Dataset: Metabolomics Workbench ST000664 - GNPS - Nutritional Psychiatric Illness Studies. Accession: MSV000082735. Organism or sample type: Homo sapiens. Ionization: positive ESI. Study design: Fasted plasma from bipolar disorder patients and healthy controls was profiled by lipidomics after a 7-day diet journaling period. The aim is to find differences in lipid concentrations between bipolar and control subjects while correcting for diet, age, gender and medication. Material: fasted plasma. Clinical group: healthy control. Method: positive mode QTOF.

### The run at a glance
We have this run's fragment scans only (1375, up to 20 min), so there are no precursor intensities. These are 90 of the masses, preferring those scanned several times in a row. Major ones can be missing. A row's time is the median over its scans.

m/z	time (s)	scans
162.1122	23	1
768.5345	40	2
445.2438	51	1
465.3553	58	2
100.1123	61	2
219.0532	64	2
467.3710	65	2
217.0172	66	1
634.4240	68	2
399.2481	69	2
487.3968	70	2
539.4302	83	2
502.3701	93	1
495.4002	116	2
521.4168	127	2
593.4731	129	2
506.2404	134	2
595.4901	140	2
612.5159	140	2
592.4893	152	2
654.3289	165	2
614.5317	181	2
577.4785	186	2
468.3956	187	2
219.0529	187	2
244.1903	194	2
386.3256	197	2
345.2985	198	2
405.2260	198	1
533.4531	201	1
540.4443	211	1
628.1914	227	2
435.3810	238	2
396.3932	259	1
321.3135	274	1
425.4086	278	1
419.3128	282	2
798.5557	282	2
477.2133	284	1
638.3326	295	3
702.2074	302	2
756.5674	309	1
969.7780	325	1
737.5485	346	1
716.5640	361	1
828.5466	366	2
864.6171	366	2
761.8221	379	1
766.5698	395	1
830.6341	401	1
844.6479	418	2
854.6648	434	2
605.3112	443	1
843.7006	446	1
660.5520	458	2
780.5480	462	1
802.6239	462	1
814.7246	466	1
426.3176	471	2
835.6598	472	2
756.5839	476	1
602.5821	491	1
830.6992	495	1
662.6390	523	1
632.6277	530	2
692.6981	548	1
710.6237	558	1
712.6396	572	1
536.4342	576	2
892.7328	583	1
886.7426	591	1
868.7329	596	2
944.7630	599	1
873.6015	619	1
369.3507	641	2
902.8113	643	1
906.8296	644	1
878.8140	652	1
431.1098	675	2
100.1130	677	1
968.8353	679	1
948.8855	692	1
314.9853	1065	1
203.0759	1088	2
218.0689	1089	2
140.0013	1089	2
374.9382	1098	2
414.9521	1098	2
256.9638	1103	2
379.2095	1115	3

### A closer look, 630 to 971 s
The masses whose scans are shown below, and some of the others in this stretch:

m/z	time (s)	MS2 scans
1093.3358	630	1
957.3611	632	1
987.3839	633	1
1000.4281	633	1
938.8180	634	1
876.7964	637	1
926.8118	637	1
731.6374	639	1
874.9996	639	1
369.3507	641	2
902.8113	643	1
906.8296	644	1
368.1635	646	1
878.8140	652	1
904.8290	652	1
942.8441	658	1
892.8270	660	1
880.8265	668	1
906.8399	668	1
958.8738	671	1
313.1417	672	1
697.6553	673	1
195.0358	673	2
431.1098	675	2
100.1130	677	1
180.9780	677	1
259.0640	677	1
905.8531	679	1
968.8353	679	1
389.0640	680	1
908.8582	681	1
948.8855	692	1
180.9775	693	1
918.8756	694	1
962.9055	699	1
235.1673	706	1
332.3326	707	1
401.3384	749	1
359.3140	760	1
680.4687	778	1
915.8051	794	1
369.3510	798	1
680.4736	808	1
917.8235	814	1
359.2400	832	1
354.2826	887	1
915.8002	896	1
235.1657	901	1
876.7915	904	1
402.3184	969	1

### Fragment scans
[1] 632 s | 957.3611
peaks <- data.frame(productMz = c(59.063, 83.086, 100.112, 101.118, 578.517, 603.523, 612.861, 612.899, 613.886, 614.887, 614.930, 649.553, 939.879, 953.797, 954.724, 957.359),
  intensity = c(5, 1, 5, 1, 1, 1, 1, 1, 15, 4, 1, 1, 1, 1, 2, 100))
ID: Small ions: 100.112 C6H14N+, 83.086 C6H11+.

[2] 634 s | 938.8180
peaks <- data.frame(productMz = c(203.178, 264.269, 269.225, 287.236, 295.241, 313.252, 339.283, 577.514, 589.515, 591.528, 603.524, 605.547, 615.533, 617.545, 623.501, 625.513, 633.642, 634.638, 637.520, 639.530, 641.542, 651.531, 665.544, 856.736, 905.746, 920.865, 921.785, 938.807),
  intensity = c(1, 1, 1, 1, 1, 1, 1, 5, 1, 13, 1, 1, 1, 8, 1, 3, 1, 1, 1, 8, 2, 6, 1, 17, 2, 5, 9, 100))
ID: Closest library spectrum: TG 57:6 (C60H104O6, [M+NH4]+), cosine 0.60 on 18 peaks; too weak to name it.

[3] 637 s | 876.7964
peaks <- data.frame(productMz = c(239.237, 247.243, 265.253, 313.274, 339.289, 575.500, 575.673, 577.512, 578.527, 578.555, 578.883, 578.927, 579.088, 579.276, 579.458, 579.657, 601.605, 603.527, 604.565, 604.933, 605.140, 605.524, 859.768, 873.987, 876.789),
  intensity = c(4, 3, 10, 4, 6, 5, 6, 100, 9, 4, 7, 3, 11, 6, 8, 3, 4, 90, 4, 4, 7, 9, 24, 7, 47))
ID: Ion formula C55H106NO6+; adduct and structure open. This scan alone may not settle the call.

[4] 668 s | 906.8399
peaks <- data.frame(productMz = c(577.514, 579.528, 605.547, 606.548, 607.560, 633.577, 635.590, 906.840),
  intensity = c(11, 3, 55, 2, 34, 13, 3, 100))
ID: Best ion formula, uncertain: C57H110NO6+. The selected precursor is its M+2 isotope peak.

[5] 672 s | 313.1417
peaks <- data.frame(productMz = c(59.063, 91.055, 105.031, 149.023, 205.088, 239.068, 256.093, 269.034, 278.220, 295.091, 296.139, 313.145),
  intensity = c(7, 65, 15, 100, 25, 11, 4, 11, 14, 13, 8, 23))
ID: Likely Benzyl butyl phthalate, CCCCOC(=O)c1ccccc1C(=O)OCc1ccccc1 or a close isomer (C19H20O4, [M+H]+). This scan alone may not settle the call.
Annotated peaks:
91.055: C7H7+
149.023: C8H5O3+ loss of C11H16O
313.145: C19H21O4+ (precursor)

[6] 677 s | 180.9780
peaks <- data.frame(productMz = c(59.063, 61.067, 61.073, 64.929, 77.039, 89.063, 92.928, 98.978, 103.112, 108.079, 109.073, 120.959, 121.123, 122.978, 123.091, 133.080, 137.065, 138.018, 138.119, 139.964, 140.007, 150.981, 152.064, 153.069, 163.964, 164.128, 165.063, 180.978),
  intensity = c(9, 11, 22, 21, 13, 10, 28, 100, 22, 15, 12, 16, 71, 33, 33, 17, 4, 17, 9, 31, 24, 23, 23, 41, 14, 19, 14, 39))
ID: Likely inorganic or metal-containing ion. This scan alone may not settle the call.

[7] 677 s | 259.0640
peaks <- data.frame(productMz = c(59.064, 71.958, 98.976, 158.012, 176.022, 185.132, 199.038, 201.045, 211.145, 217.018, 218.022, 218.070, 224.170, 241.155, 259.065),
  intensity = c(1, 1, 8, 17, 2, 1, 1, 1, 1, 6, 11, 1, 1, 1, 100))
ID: Reads as iron adduct ion (FeC13H17NO+).

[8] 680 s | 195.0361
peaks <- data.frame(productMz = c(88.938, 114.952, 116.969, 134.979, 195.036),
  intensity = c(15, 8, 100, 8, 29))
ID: Likely inorganic or metal-containing ion.

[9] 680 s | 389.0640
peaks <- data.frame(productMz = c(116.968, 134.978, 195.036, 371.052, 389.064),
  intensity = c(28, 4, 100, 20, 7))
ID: Possibly a dimer of the ion at 195.036.

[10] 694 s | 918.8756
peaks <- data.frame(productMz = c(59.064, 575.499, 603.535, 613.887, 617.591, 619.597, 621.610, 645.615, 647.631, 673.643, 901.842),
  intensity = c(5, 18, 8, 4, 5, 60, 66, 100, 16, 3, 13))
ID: Best ion formula, uncertain: C59H116NO5+. This scan alone may not settle the call.
Annotated peaks:
617.591: C41H77O3+
645.615: C43H81O3+
647.631: C43H83O3+

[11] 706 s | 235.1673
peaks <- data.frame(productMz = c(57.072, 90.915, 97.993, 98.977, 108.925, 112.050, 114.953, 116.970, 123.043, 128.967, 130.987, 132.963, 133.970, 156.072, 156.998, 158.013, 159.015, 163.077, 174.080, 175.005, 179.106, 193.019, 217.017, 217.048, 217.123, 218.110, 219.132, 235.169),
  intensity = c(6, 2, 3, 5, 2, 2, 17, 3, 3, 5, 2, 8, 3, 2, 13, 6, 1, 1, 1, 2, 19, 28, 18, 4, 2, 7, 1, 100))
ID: Ion C15H23O2+, likely [M+H]+ of C15H22O2; structure open.

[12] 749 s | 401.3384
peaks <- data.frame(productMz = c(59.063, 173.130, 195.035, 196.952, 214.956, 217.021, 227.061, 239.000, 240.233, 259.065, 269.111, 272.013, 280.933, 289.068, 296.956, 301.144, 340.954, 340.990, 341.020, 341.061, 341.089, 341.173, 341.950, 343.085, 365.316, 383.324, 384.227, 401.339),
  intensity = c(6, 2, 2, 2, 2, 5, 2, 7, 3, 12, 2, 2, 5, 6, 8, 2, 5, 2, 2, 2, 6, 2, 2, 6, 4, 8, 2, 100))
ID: No annotation.

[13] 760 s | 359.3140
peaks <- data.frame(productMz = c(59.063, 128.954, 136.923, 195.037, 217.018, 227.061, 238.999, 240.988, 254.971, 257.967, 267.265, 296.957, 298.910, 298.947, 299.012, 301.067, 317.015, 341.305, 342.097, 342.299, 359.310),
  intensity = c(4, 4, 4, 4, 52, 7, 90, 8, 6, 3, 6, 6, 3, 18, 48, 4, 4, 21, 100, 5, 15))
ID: Ion formula C21H43O4+; adduct and structure open.

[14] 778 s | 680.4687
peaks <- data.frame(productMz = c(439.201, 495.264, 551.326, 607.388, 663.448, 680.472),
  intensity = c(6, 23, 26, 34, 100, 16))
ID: Losses from the precursor: NH3 to 663.448. Candidate ion formulas, none certain: C35H70NO9S+ 0.12.

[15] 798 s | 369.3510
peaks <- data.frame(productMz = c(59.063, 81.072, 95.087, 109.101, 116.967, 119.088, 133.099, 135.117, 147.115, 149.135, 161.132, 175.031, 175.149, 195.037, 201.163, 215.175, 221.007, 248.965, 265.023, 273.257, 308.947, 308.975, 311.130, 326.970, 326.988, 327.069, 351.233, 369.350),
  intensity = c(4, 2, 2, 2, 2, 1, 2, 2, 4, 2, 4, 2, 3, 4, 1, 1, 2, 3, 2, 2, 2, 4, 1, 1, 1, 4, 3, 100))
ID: Best ion formula, uncertain: C27H45+. This scan alone may not settle the call.

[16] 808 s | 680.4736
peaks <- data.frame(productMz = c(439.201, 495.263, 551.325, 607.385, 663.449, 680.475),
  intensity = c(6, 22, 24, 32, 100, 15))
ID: Losses from the precursor: NH3 to 663.449. Candidate ion formulas, none certain: C35H70NO9S+ 0.52. Top candidate: [M+NH4]+ of C35H66O9S. If C35H70NO9S+: assigned ions: 663.449 C35H67O9S+, 607.385 C31H59O9S+, 551.325 C27H51O9S+, 495.263 C23H43O9S+, 439.201 C19H35O9S+.

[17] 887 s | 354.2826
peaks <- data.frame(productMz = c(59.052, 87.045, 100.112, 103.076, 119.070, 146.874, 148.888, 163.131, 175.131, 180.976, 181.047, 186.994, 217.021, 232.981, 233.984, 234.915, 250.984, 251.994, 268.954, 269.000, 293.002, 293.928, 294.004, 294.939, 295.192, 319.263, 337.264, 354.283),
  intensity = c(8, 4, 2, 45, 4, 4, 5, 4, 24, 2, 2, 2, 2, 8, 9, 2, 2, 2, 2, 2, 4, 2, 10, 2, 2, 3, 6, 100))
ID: Ion C17H40NO6+, likely [M+NH4]+ of C17H36O6; structure open.

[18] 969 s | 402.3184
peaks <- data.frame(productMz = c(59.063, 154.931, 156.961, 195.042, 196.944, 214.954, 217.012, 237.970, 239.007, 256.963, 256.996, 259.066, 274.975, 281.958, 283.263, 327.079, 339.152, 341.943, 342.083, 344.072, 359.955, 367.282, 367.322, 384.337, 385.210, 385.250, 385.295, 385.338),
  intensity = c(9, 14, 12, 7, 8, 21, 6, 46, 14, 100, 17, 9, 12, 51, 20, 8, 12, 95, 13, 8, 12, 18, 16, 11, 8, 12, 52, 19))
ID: Losses from the precursor: NH3 to 385.295, H2O + NH3 to 367.282.

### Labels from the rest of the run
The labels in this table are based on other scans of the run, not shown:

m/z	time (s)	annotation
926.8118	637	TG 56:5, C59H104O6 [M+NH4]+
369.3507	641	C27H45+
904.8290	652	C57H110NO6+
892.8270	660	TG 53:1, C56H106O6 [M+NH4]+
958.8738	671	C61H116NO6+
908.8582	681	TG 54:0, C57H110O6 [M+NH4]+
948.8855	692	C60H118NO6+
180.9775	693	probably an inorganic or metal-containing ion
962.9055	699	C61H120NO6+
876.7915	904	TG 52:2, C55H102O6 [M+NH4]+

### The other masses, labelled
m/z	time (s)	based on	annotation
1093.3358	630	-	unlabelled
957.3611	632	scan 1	unlabelled
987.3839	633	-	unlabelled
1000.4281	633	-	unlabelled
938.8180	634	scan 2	unlabelled
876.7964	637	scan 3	probably C55H106NO6+
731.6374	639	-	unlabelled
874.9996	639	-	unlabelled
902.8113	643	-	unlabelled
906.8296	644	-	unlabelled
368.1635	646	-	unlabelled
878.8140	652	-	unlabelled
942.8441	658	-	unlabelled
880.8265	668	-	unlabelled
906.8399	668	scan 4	perhaps an isotope peak of C57H110NO6+
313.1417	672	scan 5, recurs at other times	likely Benzyl butyl phthalate or an isomer, C19H20O4 [M+H]+, usually a lab contaminant (perhaps background, or a peak's tail)
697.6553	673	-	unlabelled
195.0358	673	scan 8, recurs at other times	probably an inorganic or metal-containing ion (perhaps background, or a peak's tail)
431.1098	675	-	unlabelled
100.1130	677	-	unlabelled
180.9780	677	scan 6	probably an inorganic or metal-containing ion
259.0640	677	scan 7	probably an iron adduct ion
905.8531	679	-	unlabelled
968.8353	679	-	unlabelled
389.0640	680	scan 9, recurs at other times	unlabelled (perhaps background, or a peak's tail)
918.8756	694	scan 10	tentatively C59H116NO5+
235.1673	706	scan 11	probably C15H22O2 [M+H]+
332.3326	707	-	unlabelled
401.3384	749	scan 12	unlabelled
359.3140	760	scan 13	probably C21H43O4+
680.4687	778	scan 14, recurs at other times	unlabelled (perhaps background, or a peak's tail)
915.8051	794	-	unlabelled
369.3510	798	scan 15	tentatively C27H45+
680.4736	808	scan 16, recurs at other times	unlabelled (perhaps background, or a peak's tail)
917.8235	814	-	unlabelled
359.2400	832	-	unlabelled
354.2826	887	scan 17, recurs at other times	probably C17H36O6 [M+NH4]+ (perhaps background, or a peak's tail)
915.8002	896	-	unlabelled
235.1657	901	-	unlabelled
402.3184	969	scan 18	unlabelled